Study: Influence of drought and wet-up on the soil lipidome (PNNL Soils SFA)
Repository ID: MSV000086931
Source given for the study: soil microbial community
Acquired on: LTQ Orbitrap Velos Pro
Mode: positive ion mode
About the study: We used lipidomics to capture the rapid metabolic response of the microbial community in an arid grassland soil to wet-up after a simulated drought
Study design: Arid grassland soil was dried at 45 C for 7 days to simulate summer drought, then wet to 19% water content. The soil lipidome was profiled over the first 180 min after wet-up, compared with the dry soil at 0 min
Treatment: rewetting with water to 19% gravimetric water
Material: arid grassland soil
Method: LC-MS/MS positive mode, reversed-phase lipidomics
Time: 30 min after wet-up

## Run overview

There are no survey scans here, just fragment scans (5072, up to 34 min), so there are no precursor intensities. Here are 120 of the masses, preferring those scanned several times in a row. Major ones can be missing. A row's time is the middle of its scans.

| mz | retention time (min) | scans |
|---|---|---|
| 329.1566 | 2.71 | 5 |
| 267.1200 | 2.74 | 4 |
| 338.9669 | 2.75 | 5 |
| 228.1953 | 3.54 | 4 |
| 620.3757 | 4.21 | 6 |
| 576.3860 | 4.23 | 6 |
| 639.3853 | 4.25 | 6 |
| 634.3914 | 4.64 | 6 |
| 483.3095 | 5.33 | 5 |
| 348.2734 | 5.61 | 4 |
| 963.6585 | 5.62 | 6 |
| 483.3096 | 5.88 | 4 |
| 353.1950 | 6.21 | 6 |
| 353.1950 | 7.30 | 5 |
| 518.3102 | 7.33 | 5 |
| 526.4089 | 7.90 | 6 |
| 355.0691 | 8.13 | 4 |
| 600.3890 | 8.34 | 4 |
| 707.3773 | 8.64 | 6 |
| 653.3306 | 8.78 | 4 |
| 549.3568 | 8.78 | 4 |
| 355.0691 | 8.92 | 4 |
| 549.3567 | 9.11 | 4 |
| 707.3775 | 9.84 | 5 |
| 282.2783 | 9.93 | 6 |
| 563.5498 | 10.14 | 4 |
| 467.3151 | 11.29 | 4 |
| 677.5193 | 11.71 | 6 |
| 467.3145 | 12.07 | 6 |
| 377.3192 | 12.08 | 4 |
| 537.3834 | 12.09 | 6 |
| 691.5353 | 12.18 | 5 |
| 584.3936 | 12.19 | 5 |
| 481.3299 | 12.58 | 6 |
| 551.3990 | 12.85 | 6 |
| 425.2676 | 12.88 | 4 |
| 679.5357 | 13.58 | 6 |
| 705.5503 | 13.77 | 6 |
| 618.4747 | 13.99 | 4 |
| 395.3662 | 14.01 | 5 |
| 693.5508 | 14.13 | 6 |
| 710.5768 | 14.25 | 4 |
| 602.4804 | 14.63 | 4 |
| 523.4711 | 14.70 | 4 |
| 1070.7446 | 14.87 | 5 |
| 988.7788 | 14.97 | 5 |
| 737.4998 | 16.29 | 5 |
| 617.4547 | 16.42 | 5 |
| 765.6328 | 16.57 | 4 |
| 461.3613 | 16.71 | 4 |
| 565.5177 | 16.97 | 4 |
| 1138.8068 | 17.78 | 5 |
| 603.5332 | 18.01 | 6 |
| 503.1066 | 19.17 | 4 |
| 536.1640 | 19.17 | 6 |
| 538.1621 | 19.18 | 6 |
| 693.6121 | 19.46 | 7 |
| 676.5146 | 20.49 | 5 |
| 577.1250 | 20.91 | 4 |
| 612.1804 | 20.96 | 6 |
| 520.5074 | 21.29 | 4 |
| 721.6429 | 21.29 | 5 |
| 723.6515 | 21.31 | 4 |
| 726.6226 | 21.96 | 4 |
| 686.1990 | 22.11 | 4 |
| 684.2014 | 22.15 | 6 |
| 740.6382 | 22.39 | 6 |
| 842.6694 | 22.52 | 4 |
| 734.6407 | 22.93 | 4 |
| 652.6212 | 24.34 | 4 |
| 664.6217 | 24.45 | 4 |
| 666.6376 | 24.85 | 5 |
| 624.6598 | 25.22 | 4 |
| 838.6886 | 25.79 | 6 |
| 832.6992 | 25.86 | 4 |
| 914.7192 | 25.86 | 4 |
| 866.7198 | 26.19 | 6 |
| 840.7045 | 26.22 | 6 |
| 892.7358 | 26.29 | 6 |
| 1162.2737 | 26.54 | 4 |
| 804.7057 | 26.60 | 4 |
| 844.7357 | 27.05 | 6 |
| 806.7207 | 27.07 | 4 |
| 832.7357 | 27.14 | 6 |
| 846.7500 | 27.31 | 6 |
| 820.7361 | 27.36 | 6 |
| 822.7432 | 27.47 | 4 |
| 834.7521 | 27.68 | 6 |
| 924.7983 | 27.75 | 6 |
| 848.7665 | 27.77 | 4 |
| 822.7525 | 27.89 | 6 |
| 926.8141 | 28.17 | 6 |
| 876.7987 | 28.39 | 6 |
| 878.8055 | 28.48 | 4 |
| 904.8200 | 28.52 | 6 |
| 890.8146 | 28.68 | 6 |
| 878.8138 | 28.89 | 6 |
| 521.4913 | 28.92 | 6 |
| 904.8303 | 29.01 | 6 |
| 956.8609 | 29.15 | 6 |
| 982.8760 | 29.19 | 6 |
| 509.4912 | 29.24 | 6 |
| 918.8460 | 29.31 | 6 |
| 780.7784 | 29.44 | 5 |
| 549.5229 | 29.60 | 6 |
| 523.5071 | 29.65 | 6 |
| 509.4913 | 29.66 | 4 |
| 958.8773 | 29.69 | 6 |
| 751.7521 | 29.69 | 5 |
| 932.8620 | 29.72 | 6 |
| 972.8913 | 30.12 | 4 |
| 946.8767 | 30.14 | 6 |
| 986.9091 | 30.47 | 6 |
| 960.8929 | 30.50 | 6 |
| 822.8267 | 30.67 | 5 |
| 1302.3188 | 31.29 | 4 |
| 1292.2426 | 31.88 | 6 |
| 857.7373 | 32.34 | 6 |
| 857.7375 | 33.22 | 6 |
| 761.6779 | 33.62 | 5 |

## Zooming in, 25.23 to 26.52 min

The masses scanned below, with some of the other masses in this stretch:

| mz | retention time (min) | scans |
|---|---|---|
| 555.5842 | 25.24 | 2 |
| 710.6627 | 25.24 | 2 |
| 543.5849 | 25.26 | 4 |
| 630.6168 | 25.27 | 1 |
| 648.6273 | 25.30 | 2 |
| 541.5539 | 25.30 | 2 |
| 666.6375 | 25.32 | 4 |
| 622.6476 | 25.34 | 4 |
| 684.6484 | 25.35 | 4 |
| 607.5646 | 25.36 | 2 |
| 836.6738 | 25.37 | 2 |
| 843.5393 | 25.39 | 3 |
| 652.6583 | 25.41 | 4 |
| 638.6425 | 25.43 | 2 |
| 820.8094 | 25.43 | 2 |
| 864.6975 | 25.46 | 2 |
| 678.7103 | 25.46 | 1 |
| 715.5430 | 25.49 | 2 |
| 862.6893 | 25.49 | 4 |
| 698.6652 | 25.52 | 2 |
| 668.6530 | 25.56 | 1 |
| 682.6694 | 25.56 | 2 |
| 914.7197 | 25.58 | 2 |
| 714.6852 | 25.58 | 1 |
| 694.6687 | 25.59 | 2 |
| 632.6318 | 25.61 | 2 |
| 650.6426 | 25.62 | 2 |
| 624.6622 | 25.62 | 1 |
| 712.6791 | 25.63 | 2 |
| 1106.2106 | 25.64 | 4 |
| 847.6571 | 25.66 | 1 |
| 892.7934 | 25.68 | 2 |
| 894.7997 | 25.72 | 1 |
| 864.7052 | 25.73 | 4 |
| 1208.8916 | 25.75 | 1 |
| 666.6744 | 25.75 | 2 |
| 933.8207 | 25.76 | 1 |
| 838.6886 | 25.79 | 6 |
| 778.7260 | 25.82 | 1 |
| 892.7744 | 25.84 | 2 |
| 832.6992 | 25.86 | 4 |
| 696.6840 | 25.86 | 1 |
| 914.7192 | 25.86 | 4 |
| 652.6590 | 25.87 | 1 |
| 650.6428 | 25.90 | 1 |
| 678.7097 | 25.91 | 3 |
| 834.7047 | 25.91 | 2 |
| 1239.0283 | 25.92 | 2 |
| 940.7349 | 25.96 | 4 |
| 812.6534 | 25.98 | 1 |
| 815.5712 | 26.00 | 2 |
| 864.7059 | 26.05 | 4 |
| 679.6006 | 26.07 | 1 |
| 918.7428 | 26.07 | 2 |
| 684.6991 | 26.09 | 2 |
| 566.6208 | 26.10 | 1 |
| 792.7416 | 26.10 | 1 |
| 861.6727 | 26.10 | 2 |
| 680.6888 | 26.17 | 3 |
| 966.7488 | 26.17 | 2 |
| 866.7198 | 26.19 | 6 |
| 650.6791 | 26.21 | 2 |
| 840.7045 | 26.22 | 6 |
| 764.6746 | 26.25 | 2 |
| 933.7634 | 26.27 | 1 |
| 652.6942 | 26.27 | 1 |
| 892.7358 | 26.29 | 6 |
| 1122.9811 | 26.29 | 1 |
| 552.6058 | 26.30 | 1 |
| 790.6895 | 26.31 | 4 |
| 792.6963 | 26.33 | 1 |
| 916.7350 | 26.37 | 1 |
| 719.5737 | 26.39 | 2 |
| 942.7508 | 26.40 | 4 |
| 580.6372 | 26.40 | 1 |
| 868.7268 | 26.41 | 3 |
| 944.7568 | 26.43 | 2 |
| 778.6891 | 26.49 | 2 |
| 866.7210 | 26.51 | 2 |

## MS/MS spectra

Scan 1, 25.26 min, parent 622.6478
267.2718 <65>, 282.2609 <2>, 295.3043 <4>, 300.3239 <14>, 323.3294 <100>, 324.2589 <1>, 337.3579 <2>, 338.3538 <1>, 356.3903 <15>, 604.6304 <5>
Best ion formula, uncertain: C41H84NO2+. A better scan would help confirm this.

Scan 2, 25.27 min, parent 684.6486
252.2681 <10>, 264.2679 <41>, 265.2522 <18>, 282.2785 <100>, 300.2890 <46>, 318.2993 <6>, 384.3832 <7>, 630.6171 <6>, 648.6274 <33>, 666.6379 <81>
Losses from the precursor: H2O to 666.6379, 2 H2O to 648.6274. Tentatively the lipid Cer 42:0;O4 (C42H85NO5, [M+H]+).

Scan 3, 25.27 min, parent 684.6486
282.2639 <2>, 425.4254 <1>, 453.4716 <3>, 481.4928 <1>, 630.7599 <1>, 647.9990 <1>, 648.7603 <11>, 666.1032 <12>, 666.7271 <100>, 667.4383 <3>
Best ion formula, uncertain: C42H86NO5+. Another ion of the same compound would help confirm this. Some main peaks are unassigned, so the spectrum may be mixed.

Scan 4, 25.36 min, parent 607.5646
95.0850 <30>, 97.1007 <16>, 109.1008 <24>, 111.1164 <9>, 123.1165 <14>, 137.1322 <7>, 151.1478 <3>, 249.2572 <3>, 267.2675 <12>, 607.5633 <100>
Composition C39H75O4+; not identified further.

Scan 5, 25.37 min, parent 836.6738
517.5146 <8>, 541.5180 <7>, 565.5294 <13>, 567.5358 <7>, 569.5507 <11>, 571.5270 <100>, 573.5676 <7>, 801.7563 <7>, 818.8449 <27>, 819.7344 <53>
Best ion formula, uncertain: C53H90NO6+.

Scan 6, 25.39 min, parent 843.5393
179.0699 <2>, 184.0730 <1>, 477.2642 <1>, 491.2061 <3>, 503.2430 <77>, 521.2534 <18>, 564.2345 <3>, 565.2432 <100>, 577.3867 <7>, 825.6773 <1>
Best ion formula, uncertain: C53H71N4O5+.

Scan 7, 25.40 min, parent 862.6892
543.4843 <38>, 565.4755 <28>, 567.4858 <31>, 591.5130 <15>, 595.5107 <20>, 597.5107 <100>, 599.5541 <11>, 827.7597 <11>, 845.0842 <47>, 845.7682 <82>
Best ion formula, uncertain: C55H92NO6+.

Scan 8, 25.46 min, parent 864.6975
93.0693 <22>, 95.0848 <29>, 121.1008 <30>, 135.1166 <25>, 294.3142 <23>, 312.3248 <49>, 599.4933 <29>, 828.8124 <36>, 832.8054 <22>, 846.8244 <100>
Best ion formula, uncertain: C55H92NO6+. What was isolated is the M+2 isotope of that ion.

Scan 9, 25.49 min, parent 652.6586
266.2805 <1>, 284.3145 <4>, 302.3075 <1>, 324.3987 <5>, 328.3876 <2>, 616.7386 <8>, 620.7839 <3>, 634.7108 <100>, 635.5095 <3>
Best ion formula, uncertain: C42H86NO3+. Some main peaks are unassigned, so the spectrum may be mixed.

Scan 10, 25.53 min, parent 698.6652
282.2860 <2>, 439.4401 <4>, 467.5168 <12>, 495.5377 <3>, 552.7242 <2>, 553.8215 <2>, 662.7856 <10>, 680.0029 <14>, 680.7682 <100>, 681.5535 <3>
Likely inorganic or metal-containing ion.

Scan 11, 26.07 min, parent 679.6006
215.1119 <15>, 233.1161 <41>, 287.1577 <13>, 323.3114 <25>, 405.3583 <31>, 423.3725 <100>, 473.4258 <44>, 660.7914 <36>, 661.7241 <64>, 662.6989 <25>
Best ion formula, uncertain: C46H79O3+. A better scan would help confirm this.

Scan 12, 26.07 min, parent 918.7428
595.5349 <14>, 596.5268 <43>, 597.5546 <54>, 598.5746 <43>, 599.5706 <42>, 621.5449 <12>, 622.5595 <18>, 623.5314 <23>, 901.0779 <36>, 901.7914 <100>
Best ion formula, uncertain: C59H98NO6+. What was isolated is the M+2 isotope of that ion.

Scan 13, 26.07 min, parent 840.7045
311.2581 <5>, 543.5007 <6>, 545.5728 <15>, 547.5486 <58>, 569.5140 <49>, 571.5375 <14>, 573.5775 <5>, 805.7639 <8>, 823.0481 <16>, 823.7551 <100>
Best ion formula, uncertain: C53H94NO6+. A better scan would help confirm this.

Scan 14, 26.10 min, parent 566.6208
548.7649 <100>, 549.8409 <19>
Likely inorganic or metal-containing ion. A better scan would help confirm this.

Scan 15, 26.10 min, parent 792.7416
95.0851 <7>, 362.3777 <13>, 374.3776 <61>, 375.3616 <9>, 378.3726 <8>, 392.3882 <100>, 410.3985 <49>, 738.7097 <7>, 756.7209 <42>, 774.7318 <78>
Losses from the precursor: H2O to 774.7318, 2 H2O to 756.7209. Tentatively the lipid Cer 50:2;O4 (C50H97NO5, [M+H]+).

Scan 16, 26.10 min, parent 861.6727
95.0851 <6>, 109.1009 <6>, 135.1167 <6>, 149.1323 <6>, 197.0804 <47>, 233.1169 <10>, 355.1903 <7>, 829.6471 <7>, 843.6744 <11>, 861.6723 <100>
Losses from the precursor: CH4O to 829.6471. Fragments with one fitting formula: 149.1323 C11H17+, 135.1167 C10H15+, 109.1009 C8H13+, 95.0851 C7H11+.

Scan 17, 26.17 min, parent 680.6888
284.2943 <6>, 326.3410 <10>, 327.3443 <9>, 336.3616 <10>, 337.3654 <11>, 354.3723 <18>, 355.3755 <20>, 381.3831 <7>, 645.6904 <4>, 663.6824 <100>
Composition C44H90NO3+; not identified further.

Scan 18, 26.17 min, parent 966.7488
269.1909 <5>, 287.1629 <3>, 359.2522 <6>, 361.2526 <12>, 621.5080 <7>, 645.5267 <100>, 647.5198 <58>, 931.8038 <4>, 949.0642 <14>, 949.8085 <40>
Best ion formula, uncertain: C63H100NO6+. A better scan would help confirm this.

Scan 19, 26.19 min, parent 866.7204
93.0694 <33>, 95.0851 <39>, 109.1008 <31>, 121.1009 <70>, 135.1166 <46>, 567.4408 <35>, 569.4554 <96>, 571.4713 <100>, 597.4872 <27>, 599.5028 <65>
triacylglycerol; TG 52:7; C55H92O6; [M+NH4]+.

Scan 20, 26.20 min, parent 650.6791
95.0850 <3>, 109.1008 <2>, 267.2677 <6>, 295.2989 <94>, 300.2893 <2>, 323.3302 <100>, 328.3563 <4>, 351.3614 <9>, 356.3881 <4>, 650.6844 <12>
Best ion formula, uncertain: C43H88NO2+.

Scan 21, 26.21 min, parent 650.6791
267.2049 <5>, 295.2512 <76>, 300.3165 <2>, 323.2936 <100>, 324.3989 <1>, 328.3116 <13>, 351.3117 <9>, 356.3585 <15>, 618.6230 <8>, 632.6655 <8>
Ranked ion formulas (unconfirmed): C43H88NO2+, score 0.91. If right, neutral C43H87NO2, [M+H]+.

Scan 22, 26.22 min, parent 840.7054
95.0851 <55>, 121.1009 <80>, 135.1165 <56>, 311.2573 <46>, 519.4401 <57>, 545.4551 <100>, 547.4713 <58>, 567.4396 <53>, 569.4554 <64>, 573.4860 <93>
Level 3: TG 50:6 | C53H90O6 | [M+NH4]+. Sum composition; the individual chains are not resolved.

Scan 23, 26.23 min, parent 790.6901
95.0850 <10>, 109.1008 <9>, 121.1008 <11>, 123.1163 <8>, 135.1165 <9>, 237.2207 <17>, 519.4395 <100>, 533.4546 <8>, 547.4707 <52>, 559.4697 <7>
triacylglycerol; TG 46:3; C49H88O6; [M+NH4]+.

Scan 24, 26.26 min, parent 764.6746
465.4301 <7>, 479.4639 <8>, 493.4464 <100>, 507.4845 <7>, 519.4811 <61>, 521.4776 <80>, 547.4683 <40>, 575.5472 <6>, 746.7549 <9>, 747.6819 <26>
Composition C47H90NO6+; not identified further. Likely class: Glycerolipids.

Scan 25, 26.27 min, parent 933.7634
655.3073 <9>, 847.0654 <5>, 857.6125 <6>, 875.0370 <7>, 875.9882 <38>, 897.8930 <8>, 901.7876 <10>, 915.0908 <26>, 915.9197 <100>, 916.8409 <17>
Composition C59H101N2O6+; not identified further. Another ion of the same compound would help confirm this.

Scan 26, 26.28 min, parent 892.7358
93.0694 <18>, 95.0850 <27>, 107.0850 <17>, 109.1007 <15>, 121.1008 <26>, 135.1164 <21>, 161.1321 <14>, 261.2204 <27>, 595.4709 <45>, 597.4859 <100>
[M+NH4]+ of TG 54:8, C57H94O6 (rule-based lipid annotation).

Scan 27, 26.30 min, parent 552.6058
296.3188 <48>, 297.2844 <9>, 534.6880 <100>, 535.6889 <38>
Best ion formula, uncertain: C37H78NO+. A better scan would help confirm this.

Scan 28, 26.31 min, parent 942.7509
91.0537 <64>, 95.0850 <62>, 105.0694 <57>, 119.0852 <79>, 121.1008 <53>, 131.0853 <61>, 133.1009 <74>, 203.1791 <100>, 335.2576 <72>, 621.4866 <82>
[M+NH4]+ of TG 58:11, C61H96O6 (rule-based lipid annotation).

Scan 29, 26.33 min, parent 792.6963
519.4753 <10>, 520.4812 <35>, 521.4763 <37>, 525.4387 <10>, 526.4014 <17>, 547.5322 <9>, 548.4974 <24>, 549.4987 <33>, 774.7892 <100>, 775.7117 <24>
Composition C49H92NO6+; not identified further. What was isolated is the M+2 isotope of that ion.

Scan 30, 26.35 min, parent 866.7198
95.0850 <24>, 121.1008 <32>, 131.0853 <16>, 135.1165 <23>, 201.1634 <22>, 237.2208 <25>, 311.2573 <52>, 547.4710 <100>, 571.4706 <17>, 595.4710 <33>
Level 3: TG 52:7 | C55H92O6 | [M+NH4]+. Only the total of carbons and double bonds is known.

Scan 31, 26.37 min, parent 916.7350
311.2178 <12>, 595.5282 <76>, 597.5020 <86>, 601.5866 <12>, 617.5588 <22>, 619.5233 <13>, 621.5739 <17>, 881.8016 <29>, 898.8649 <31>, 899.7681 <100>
Best ion formula, uncertain: C59H98NO6+. A better scan would help confirm this.

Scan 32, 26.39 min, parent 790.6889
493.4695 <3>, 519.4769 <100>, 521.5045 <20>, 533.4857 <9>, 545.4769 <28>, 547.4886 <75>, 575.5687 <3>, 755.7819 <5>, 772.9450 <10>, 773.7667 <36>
Best ion formula, uncertain: C49H92NO6+.

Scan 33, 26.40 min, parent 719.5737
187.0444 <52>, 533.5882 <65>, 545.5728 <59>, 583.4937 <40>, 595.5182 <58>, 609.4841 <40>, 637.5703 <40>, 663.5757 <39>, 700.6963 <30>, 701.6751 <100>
Composition C51H75O2+; not identified further. A better scan would help confirm this. Some main peaks are unassigned, so the spectrum may be mixed.

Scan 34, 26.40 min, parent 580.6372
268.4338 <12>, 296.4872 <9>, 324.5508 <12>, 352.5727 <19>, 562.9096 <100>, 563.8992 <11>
Likely inorganic or metal-containing ion. A better scan would help confirm this.

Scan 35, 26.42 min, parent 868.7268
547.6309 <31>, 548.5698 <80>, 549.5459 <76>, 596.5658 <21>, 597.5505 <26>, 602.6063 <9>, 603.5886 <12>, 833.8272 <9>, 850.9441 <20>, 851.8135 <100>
Best ion formula, uncertain: C55H96NO6+. What was isolated is the M+2 isotope of that ion.

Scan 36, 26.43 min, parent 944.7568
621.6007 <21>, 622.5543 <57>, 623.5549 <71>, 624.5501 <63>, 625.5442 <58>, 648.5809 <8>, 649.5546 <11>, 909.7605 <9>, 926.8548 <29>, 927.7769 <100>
Best ion formula, uncertain: C61H100NO6+. What was isolated is the M+2 isotope of that ion.

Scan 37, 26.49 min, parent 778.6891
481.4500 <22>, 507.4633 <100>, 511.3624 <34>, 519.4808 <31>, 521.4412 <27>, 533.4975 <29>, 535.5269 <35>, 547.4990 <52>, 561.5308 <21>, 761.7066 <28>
Best ion formula, uncertain: C48H92NO6+.

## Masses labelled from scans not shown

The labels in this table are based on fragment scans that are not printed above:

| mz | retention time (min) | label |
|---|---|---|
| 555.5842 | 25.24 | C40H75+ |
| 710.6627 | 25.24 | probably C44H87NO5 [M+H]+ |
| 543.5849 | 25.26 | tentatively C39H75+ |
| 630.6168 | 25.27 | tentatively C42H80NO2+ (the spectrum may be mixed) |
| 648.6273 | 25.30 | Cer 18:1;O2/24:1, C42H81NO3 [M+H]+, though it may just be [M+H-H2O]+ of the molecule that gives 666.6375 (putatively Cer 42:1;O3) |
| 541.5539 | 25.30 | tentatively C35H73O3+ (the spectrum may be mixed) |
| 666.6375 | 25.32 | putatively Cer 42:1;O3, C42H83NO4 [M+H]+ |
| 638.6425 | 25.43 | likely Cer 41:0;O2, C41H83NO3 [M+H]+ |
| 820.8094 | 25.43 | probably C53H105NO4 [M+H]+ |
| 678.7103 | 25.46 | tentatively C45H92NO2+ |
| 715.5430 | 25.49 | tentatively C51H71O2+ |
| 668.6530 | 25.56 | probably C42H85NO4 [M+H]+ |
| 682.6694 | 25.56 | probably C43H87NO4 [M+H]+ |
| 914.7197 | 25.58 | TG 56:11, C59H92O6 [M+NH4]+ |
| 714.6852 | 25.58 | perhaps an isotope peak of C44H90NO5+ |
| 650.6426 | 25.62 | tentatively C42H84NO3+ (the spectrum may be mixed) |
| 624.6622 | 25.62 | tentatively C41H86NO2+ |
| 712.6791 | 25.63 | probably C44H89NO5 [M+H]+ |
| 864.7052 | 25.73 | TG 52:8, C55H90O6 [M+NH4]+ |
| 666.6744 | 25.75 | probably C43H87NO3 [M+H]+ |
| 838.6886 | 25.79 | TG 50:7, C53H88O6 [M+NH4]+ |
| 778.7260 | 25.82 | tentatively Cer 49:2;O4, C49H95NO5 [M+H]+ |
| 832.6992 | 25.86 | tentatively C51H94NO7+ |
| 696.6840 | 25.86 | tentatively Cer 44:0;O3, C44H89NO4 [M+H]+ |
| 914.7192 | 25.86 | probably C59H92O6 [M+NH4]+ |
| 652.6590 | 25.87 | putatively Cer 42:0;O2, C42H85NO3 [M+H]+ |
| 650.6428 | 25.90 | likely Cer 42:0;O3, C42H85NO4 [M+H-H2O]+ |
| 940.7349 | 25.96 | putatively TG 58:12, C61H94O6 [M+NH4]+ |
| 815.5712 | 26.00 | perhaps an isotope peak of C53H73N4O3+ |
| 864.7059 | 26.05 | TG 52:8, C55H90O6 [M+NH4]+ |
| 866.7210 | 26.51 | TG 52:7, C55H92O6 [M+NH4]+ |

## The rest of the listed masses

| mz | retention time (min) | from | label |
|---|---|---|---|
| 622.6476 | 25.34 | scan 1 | tentatively C41H84NO2+ |
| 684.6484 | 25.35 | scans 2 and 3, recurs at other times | tentatively Cer 42:0;O4, C42H85NO5 [M+H]+ (perhaps background, or a peak's tail) |
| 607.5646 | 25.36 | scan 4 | C39H75O4+ |
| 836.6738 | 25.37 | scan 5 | tentatively C53H90NO6+ |
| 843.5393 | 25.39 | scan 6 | tentatively C53H71N4O5+ |
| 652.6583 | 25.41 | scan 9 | tentatively C42H86NO3+ (the spectrum may be mixed) |
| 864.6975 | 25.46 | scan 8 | perhaps an isotope peak of C55H92NO6+ |
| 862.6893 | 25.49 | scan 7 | tentatively C55H92NO6+ |
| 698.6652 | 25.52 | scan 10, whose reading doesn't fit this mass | unassigned |
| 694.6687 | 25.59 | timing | probably [M+H-H2O]+ of the molecule that gives 712.6791 (C44H89NO5) |
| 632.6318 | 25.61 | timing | probably [M+H-2H2O]+ of the molecule that gives 668.6530 (C42H85NO4) |
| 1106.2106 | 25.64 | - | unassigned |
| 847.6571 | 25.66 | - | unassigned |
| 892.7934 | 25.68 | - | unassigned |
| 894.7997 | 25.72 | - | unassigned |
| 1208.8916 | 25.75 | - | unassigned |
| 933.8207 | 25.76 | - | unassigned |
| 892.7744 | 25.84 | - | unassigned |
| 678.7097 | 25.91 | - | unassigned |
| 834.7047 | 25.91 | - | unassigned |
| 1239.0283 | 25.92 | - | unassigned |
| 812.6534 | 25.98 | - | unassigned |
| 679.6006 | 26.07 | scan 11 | tentatively C46H79O3+ |
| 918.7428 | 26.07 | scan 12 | perhaps an isotope peak of C59H98NO6+ |
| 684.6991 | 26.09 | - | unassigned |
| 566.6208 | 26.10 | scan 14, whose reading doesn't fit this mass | unassigned |
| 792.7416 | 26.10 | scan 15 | tentatively Cer 50:2;O4, C50H97NO5 [M+H]+ |
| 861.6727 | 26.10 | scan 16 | unassigned |
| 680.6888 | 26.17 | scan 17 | probably C44H90NO3+ |
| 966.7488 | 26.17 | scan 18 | tentatively C63H100NO6+ |
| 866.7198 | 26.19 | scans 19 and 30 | TG 52:7, C55H92O6 [M+NH4]+ |
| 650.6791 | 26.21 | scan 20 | tentatively C43H88NO2+ |
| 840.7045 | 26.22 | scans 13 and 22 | TG 50:6, C53H90O6 [M+NH4]+ |
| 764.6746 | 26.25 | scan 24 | C47H90NO6+ |
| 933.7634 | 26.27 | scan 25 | probably C59H101N2O6+ |
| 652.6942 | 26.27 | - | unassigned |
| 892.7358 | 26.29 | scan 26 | TG 54:8, C57H94O6 [M+NH4]+ |
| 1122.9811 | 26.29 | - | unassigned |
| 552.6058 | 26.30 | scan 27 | tentatively C37H78NO+ |
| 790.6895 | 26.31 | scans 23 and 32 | TG 46:3, C49H88O6 [M+NH4]+ |
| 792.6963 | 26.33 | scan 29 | perhaps an isotope peak of C49H92NO6+ |
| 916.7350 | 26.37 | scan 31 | tentatively C59H98NO6+ |
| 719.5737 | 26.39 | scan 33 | probably C51H75O2+ (the spectrum may be mixed) |
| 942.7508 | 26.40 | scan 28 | TG 58:11, C61H96O6 [M+NH4]+ |
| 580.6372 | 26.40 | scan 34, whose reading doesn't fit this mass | unassigned |
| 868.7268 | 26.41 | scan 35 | perhaps an isotope peak of C55H96NO6+ |
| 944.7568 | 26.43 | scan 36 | perhaps an isotope peak of C61H100NO6+ |
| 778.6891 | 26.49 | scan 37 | tentatively C48H92NO6+ |

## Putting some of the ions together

- At 25.56 min, 2 masses probably come from one molecule, C42H85NO4: 668.6530 [M+H]+ and 632.6318 [M+H-2H2O]+.
- At 25.63 min, 2 masses probably come from one molecule, C44H89NO5: 712.6791 [M+H]+ and 694.6687 [M+H-H2O]+.